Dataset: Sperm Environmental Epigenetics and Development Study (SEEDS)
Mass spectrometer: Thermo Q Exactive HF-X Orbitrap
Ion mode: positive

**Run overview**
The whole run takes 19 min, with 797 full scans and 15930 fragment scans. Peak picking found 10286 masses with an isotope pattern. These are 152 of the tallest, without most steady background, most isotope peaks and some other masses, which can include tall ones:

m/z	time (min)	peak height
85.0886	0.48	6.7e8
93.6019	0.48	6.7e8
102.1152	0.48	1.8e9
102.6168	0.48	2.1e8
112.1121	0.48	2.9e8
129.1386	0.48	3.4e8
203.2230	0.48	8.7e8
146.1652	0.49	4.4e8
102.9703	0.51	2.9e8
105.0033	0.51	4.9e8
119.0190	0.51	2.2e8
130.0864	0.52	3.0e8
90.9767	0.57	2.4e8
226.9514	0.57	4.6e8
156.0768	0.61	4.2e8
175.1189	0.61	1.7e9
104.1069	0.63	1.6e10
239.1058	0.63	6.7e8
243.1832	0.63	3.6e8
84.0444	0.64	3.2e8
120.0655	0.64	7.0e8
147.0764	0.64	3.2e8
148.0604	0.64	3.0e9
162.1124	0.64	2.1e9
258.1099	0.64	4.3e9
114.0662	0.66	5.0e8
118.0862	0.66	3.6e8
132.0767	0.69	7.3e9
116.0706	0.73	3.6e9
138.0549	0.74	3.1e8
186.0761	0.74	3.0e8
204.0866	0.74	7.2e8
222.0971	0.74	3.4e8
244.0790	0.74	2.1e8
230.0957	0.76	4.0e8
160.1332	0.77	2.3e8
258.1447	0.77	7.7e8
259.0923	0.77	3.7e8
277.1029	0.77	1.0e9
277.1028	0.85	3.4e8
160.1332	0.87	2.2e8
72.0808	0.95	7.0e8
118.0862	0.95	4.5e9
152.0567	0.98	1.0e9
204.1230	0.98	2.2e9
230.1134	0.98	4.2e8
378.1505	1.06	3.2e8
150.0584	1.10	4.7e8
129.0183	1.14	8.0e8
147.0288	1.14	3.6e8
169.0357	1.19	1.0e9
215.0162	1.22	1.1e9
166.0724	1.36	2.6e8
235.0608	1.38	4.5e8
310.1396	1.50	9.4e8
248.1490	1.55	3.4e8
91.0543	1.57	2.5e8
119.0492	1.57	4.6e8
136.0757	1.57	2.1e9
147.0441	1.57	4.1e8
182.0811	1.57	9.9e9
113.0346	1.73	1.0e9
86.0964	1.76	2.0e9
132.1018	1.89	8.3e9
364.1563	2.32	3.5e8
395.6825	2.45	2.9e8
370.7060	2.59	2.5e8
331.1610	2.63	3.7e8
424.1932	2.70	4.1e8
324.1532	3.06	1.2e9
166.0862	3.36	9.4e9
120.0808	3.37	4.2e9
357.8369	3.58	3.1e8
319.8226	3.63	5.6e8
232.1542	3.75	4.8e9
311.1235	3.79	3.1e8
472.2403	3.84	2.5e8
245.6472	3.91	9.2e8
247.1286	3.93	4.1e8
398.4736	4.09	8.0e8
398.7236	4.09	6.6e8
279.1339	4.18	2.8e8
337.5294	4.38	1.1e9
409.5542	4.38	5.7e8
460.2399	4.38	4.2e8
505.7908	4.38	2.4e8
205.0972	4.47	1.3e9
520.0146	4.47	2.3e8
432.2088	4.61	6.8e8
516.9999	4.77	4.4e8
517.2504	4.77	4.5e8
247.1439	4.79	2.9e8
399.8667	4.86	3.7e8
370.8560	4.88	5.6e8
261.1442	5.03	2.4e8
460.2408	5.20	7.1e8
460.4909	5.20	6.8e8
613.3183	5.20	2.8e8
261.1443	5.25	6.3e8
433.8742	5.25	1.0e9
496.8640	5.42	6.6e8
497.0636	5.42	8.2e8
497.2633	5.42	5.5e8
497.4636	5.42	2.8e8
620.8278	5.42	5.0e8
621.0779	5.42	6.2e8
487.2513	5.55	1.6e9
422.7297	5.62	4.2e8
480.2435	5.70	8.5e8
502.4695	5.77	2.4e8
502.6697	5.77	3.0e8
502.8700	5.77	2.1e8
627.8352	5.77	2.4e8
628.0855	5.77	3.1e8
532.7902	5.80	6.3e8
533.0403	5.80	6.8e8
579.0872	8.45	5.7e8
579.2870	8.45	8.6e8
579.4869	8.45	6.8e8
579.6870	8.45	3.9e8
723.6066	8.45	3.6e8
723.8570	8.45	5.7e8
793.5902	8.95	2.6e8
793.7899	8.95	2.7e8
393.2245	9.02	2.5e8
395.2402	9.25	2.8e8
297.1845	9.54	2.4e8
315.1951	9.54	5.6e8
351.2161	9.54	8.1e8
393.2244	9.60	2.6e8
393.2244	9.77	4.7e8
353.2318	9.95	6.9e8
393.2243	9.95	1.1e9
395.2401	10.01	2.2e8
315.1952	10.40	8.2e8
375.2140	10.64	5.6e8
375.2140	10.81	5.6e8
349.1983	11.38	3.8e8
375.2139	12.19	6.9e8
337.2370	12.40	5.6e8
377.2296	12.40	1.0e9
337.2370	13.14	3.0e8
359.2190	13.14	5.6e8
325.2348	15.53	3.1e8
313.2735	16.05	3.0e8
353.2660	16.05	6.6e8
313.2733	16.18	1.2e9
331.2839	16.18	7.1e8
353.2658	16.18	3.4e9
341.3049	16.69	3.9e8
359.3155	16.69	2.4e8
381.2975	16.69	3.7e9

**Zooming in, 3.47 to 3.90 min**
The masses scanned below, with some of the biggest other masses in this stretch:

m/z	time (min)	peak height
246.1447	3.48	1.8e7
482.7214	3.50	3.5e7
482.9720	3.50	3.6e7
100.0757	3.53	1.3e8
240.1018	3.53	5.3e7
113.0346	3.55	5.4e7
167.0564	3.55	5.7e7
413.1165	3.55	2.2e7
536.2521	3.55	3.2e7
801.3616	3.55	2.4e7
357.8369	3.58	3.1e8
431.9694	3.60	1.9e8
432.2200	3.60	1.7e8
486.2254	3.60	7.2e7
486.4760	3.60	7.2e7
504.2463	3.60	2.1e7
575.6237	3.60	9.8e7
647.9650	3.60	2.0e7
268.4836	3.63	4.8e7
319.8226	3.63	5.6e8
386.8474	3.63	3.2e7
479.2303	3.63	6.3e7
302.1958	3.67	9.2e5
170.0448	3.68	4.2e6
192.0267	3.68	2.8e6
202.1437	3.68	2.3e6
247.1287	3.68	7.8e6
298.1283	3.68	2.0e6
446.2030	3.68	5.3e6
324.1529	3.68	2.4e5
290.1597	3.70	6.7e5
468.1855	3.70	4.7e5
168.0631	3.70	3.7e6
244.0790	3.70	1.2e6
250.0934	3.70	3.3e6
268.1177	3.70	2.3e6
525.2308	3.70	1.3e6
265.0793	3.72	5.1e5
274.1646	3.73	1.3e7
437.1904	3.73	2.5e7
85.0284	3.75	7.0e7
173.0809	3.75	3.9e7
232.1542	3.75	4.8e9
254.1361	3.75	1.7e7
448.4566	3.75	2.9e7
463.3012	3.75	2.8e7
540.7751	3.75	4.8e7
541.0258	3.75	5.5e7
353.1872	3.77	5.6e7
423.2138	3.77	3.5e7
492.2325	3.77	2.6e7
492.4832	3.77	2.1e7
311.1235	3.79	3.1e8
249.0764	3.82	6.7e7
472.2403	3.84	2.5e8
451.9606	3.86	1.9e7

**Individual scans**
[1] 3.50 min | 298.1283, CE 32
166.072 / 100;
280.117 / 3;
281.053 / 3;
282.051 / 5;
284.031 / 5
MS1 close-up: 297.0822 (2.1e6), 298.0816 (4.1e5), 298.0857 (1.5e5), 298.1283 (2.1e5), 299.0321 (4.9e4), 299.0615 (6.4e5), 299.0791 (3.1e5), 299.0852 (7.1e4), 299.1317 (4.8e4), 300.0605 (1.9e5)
The ion is C14H20NO6+. A better scan would help confirm this. The spectrum may be mixed.

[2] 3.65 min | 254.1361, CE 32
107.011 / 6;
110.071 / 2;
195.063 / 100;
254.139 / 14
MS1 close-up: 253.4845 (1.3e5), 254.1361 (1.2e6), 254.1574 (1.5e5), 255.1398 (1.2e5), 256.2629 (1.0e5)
C11H21NNaO4+; most likely C11H21NO4 as [M+Na]+. No structure assigned. Confidence 0.79.
Assigned peaks:
254.139 = C11H21NNaO4+ precursor
195.063 = C8H12NaO4+
107.011 = C4H4NaO2+

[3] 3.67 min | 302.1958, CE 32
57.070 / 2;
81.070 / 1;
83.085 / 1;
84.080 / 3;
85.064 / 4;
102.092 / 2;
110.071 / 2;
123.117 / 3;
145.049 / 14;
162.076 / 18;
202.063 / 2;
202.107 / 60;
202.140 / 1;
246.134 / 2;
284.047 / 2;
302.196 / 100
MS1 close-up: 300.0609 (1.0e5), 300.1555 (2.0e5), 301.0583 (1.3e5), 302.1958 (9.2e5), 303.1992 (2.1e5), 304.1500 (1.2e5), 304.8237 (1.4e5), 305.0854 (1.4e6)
[M+H]+ of C15H27NO5, probably CC1(C)CC(O)CC(C)(C)N1CCOC(=O)CCC(=O)O. Confidence 0.73.
Possible structures for C15H27NO5 [M+H]+ (probability):
CC1(C)CC(O)CC(C)(C)N1CCOC(=O)CCC(=O)O (0.73)
not listed (0.27)
Assigned peaks:
302.196 = C15H28NO5+ precursor
202.107 = C9H16NO4+
162.076 = C6H12NO4+
145.049 = C6H9O4+ (*CCOC(=O)CCC(=O)O)
123.117 = C9H15+
85.064 = C5H9O+
84.080 = C5H10N+ tetrahydropyridinium (piperidine type)

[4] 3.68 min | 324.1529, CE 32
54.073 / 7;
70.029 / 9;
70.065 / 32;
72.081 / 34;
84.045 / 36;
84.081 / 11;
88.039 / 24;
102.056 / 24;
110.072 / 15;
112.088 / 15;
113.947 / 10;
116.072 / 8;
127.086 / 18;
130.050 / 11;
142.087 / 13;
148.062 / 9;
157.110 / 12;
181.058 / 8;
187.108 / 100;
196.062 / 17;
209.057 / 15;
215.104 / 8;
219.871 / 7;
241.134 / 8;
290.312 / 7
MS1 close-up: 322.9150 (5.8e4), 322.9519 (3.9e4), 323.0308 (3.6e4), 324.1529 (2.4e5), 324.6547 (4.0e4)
By mass alone: 148.062 C6H6N5+, 142.087 C7H12NO2+, 130.050 C5H8NO3+, 127.086 C6H11N2O+, 110.072 C5H8N3+, 102.056 C4H8NO2+, 88.039 C3H6NO2+, 84.081 C5H10N+, 84.045 C4H6NO+, 72.081 C4H10N+, 70.065 C4H8N+. Possible markers: 110.072 (histidine immonium), 84.045 (glutamate or glutamine fragment), 70.065 (proline immonium).

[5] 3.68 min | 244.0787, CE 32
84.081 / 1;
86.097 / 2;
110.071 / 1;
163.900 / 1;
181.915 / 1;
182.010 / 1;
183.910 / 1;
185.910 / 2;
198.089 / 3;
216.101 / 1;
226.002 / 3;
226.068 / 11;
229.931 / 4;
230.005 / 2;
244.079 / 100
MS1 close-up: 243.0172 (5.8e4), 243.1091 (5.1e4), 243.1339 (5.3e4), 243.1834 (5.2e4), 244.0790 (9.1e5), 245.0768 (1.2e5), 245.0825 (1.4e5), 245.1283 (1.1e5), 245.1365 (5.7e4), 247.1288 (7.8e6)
The ion is C8H15NNaO6+. A better scan would help confirm this.

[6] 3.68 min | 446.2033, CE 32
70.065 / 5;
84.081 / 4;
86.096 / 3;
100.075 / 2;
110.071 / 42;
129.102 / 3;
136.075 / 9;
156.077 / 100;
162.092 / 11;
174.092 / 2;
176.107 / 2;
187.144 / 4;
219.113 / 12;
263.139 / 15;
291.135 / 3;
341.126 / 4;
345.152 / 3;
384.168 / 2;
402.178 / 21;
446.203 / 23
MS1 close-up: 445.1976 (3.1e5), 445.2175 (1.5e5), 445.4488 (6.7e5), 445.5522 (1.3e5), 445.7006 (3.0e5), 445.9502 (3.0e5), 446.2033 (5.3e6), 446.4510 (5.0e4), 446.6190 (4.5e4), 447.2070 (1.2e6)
Ion formula probably C21H28N5O6+. Confidence 0.51.
Assigned peaks:
446.203 = C21H28N5O6+ precursor
402.178 = C19H24N5O5+
263.139 = C14H19N2O3+
219.113 = C12H15N2O2+
187.144 = C9H19N2O2+
162.092 = C10H12NO+
156.077 = C6H10N3O2+
136.075 = C8H10NO+
110.071 = C5H8N3+
70.065 = C4H8N+

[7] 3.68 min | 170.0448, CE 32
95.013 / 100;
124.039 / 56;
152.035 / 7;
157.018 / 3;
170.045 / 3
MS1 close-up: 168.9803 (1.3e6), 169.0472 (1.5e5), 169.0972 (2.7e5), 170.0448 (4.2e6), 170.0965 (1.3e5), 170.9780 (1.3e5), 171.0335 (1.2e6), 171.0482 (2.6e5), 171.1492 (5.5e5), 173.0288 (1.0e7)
Best structure, with high confidence: N-(2-furoyl)glycine, O=C(O)CNC(=O)c1ccco1 (C7H7NO4, [M+H]+). Confidence 0.96.
Possible structures for C7H7NO4 [M+H]+ (probability):
N-(2-furoyl)glycine, O=C(O)CNC(=O)c1ccco1 (0.96)
not listed (0.04)
Assigned peaks:
170.045 = C7H8NO4+ precursor
152.035 = C7H6NO3+
124.039 = C6H6NO2+
95.013 = C5H3O2+ (*C(=O)c1ccco1)

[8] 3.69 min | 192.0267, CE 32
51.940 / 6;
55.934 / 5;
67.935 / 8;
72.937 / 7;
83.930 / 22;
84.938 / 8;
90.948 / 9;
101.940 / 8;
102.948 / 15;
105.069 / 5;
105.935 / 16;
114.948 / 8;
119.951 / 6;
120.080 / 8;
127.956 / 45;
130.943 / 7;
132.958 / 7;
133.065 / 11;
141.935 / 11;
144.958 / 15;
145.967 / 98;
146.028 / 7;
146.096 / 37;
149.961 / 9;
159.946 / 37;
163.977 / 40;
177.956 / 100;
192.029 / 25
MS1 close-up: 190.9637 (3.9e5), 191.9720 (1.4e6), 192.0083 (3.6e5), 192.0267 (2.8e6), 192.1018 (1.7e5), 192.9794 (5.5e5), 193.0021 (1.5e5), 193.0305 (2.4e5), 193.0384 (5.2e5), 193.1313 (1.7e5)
Elutes with scan 7, and together they fit one molecule, C7H7NO4, as [M+H]+ there and [M+Na]+ here. The ion is then C7H7NNaO4+.

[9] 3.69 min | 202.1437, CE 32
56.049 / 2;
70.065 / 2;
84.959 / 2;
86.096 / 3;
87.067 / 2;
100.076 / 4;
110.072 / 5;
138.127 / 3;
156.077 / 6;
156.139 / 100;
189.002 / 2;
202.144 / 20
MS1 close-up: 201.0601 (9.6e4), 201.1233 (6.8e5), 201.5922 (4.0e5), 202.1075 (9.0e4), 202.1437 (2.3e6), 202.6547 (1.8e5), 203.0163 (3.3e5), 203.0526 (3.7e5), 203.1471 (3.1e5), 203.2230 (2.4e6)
C10H20NO3+; most likely C10H19NO3 as [M+H]+. No structure assigned. Confidence 0.96. Class: Carboxylic acids and derivatives.
Possible structures for C10H19NO3 [M+H]+ (probability):
CC(=O)C(C)NC(CC(C)C)C(=O)O (in silico) (0.08)
CCC(C)C(NC(C)C(C)=O)C(=O)O (in silico) (0.07)
not listed (0.85)
Assigned peaks:
202.144 = C10H20NO3+ precursor
156.139 = C9H18NO+
100.076 = C5H10NO+

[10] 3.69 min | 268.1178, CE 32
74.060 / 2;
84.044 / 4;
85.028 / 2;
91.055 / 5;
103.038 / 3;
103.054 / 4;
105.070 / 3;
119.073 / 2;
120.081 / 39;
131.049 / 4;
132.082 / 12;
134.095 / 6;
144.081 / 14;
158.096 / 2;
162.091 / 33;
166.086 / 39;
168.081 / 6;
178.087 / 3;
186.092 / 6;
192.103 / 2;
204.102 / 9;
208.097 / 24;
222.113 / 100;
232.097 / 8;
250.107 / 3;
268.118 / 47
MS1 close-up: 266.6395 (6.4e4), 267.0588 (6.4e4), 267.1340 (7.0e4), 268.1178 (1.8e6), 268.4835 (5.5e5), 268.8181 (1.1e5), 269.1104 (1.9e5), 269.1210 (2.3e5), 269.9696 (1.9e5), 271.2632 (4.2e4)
C13H18NO5+; most likely C13H17NO5 as [M+H]+. No structure assigned. Confidence 0.94. Class: Carboxylic acids and derivatives.
Assigned peaks:
268.118 = C13H18NO5+ precursor
232.097 = C13H14NO3+
222.113 = C12H16NO3+
208.097 = C11H14NO3+
204.102 = C12H14NO2+
186.092 = C12H12NO+
168.081 = C12H10N+
166.086 = C9H12NO2+
162.091 = C10H12NO+
144.081 = C10H10N+
132.082 = C9H10N+
120.081 = C8H10N+
91.055 = C7H7+

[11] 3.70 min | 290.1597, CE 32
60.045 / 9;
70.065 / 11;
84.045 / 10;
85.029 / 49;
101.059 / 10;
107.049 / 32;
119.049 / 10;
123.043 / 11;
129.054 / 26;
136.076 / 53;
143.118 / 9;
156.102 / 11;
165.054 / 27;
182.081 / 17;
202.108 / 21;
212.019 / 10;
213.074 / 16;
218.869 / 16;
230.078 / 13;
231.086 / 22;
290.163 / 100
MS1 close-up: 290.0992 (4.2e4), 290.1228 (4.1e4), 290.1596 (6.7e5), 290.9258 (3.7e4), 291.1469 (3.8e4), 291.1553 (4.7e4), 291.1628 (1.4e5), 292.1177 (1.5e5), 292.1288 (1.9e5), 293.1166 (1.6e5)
Formula candidates: C13H24NO6+ 0.62. If right, neutral C13H23NO6, [M+H]+. Under C13H24NO6+: peaks explained: 231.086 C10H15O6+, 202.108 C9H16NO4+, 156.102 C8H14NO2+, 136.076 C8H10NO+, 129.054 C6H9O3+, 123.043 C7H7O2+, 119.049 C8H7O+, 107.049 C7H7O+, 85.029 C4H5O2+, 84.045 C4H6NO+, 70.065 C4H8N+, 60.045 C2H6NO+. Precursor loses C3H9N to 231.086.

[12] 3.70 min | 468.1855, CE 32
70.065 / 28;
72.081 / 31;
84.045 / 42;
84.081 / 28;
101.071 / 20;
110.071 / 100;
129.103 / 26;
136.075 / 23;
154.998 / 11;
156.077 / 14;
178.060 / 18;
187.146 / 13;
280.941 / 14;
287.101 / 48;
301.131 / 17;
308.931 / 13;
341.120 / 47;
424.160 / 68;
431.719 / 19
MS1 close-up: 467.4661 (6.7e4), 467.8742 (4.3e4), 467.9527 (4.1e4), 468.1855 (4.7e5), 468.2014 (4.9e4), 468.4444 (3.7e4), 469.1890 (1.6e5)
By mass alone: 156.077 C6H10N3O2+, 129.103 C6H13N2O+, 110.071 C5H8N3+, 101.071 C4H9N2O+, 84.081 C5H10N+, 84.045 C4H6NO+, 72.081 C4H10N+, 70.065 C4H8N+. Possible markers: 110.071 (histidine immonium), 84.081 (lysine or pipecolate immonium), 84.045 (glutamate or glutamine fragment).

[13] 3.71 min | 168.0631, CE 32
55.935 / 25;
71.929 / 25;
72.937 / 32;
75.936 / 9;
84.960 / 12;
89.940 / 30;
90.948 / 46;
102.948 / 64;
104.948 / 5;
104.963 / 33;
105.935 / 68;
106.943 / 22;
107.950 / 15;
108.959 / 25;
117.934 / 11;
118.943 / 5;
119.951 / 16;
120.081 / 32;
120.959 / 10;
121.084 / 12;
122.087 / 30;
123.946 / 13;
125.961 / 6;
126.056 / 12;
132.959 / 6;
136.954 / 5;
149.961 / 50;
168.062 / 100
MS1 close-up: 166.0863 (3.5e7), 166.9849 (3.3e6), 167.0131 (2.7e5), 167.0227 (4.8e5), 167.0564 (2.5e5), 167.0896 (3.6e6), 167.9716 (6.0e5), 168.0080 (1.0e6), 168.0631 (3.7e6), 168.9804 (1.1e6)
Likely inorganic or metal-containing ion. Confidence 0.80.

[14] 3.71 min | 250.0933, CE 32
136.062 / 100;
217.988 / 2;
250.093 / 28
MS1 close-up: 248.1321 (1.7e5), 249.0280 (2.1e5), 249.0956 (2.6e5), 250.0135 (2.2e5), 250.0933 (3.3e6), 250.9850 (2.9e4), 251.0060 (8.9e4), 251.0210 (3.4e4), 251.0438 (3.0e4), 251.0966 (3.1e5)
Ion formula probably C10H12N5O3+. Confidence 0.81.
Possible structures for C10H11N5O3 [M+H]+ (probability):
Nc1ncnc2c1ncn2C1OC(CO)C2OC21 (0.08)
2-(6-aminopurin-9-yl)-5-methylideneoxolane-3,4-diol, C=C1OC(n2cnc3c(N)ncnc32)C(O)C1O (0.05)
3-(6-aminopurin-9-yl)-2-oxabicyclo[3.1.0]hexane-4,6-diol, Nc1ncnc2c1ncn2C1OC2C(O)C2C1O (0.04)
not listed (0.83)
Assigned peaks:
250.093 = C10H12N5O3+ precursor
136.062 = C5H6N5+

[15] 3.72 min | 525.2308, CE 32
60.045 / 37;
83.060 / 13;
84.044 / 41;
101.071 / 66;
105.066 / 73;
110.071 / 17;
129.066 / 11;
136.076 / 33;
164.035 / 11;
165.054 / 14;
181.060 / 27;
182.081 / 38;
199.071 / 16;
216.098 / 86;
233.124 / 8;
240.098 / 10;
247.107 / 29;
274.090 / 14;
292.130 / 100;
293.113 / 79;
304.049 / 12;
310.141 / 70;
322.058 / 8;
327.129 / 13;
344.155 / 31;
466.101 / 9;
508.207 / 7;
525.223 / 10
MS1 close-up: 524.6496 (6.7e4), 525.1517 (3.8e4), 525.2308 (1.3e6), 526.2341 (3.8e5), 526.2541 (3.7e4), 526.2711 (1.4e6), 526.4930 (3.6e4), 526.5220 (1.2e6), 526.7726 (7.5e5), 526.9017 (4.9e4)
C22H33N6O9+; most likely C22H32N6O9 as [M+H]+. No structure assigned. Confidence 0.98. Class: Polypeptides.
Possible structures for C22H32N6O9 [M+H]+ (probability):
NC(=O)CCC(NC(=O)C(N)CO)C(=O)NC(CCC(N)=O)C(=O)NC(Cc1ccc(O)cc1)C(=O)O (in silico) (0.21)
not listed (0.79)
Assigned peaks:
327.129 = C13H19N4O6+
310.141 = C16H22O6+•
293.113 = C14H17N2O5+
292.130 = C14H18N3O4+
274.090 = C9H14N4O6+•
247.107 = C11H13N5O2+•
240.098 = C10H14N3O4+
233.124 = C8H17N4O4+
216.098 = C8H14N3O4+
199.071 = C8H11N2O4+
182.081 = C9H12NO3+
181.060 = C8H9N2O3+
165.054 = C9H9O3+
164.035 = C8H6NO3+
136.076 = C8H10NO+
129.066 = C5H9N2O2+
110.071 = C5H8N3+
105.066 = C3H9N2O2+
101.071 = C4H9N2O+
84.044 = C4H6NO+
83.060 = C4H7N2+
60.045 = C2H6NO+

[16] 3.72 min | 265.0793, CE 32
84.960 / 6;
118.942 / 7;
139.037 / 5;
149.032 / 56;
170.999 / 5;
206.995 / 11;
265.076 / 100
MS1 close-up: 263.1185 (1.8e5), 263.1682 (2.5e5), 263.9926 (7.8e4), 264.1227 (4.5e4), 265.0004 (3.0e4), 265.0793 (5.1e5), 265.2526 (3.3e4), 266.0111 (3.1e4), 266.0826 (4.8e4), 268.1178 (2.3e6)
Formula candidates: C10H14N2NaO5+ 0.11.

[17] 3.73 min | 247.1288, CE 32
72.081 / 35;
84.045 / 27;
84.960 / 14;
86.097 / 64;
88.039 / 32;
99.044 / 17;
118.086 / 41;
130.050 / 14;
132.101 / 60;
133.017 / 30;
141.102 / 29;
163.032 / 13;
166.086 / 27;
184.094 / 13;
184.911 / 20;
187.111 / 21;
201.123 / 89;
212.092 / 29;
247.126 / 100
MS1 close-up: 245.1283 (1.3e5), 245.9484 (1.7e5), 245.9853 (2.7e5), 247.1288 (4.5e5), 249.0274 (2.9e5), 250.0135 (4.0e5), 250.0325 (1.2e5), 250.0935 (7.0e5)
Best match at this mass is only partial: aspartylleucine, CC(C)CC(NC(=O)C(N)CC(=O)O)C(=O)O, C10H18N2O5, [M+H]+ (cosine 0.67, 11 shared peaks). Formula candidates: C10H19N2O5+ 0.87. If right, neutral C10H18N2O5, [M+H]+. Under C10H19N2O5+: peaks explained: 212.092 C10H14NO4+, 201.123 C9H17N2O3+, 166.086 C9H12NO2+, 141.102 C7H13N2O+, 132.101 C6H14NO2+, 130.050 C5H8NO3+, 118.086 C5H12NO2+, 99.044 C5H7O2+, 88.039 C3H6NO2+, 86.097 C5H12N+, 84.045 C4H6NO+, 72.081 C4H10N+. Precursor loses H2O + NH3 to 212.092, CH2O2 to 201.123, C5H7NO3 to 118.086.

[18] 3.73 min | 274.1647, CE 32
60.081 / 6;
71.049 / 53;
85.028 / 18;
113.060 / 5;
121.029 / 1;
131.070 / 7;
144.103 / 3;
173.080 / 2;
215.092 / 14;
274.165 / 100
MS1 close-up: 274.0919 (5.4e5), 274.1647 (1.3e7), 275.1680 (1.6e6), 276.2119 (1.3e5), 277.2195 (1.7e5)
C13H24NO5+; most likely C13H23NO5 as [M+H]+. No structure assigned. Confidence 0.72.
Assigned peaks:
274.165 = C13H24NO5+ precursor
215.092 = C10H15O5+
144.103 = C7H14NO2+
131.070 = C6H11O3+
113.060 = C6H9O2+
85.028 = C4H5O2+
71.049 = C4H7O+
60.081 = C3H10N+

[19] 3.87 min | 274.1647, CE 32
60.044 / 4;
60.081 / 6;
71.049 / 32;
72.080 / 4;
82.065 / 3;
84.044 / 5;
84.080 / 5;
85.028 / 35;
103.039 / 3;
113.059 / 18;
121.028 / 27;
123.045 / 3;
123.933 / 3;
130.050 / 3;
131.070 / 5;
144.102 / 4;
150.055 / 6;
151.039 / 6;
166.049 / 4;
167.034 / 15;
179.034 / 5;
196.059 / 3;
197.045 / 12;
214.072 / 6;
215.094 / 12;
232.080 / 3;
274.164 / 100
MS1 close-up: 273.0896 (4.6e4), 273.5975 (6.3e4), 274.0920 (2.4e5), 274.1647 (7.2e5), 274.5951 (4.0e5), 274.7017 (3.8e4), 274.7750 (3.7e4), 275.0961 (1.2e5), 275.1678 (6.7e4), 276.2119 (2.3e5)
A weak lead: CAR 6:1;O, C13H23NO5, [M+H]+. Confidence 0.56. The spectrum may be mixed.
Assigned peaks:
274.164 = C13H24NO5+ precursor
150.055 = C8H8NO2+
144.102 = C7H14NO2+
131.070 = C6H11O3+
130.050 = C5H8NO3+
121.028 = C7H5O2+
113.059 = C6H9O2+
103.039 = C4H7O3+
85.028 = C4H5O2+
84.080 = C5H10N+
84.044 = C4H6NO+
82.065 = C5H8N+
72.080 = C4H10N+
71.049 = C4H7O+
60.081 = C3H10N+
60.044 = C2H6NO+

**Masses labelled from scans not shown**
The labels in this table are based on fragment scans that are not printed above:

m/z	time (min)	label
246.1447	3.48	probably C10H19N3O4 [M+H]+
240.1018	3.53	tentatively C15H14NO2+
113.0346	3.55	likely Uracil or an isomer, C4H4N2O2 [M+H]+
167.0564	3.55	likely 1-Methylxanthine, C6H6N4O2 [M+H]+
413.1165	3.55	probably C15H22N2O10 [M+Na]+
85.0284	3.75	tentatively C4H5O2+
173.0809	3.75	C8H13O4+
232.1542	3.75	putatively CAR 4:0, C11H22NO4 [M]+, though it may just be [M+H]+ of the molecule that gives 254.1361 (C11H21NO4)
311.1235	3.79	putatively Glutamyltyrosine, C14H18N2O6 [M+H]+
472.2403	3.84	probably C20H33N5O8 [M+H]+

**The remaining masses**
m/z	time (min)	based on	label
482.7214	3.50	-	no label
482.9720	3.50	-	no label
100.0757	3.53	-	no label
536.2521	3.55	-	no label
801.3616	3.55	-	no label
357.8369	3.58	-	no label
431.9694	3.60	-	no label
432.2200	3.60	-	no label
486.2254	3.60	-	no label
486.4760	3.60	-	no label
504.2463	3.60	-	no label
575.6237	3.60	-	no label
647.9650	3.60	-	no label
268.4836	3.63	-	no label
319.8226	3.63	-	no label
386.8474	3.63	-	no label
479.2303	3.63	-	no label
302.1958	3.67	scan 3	likely CC1(C)CC(O)CC(C)(C)N1CCOC(=O)CCC(=O)O, C15H27NO5 [M+H]+, usually a lab contaminant
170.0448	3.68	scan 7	N-(2-furoyl)glycine, C7H7NO4 [M+H]+
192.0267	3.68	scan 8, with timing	probably [M+Na]+ of the molecule that gives 170.0448 (N-(2-furoyl)glycine)
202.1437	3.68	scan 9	probably C10H19NO3 [M+H]+
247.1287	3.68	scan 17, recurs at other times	no label (perhaps background, or a peak's tail)
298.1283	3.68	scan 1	probably C14H20NO6+ (the spectrum may be mixed)
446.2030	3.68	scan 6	tentatively C21H28N5O6+
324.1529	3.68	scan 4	no label
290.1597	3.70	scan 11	no label
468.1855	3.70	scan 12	no label
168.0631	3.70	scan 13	probably an inorganic or metal-containing ion
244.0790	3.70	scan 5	probably C8H15NNaO6+
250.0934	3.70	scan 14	tentatively C10H12N5O3+
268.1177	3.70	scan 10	probably C13H17NO5 [M+H]+
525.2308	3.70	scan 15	probably C22H32N6O9 [M+H]+
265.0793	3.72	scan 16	no label
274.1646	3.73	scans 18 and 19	tentatively CAR 6:1;O, C13H23NO5 [M+H]+ (the spectrum may be mixed)
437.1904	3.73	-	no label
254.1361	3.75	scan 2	probably C11H21NO4 [M+Na]+
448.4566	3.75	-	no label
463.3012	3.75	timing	probably [2M+H]+ of the molecule that gives 254.1361 (C11H21NO4)
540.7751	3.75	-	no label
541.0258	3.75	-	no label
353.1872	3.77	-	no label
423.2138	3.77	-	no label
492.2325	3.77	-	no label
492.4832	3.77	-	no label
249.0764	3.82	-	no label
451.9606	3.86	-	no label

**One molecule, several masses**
- At 3.68 min, 2 masses probably come from one molecule, N-(2-furoyl)glycine (C7H7NO4): 170.0448 [M+H]+ and 192.0267 [M+Na]+.
- At 3.75 min, 2 masses probably come from one molecule, C11H21NO4: 254.1361 [M+Na]+ and 463.3012 [2M+H]+.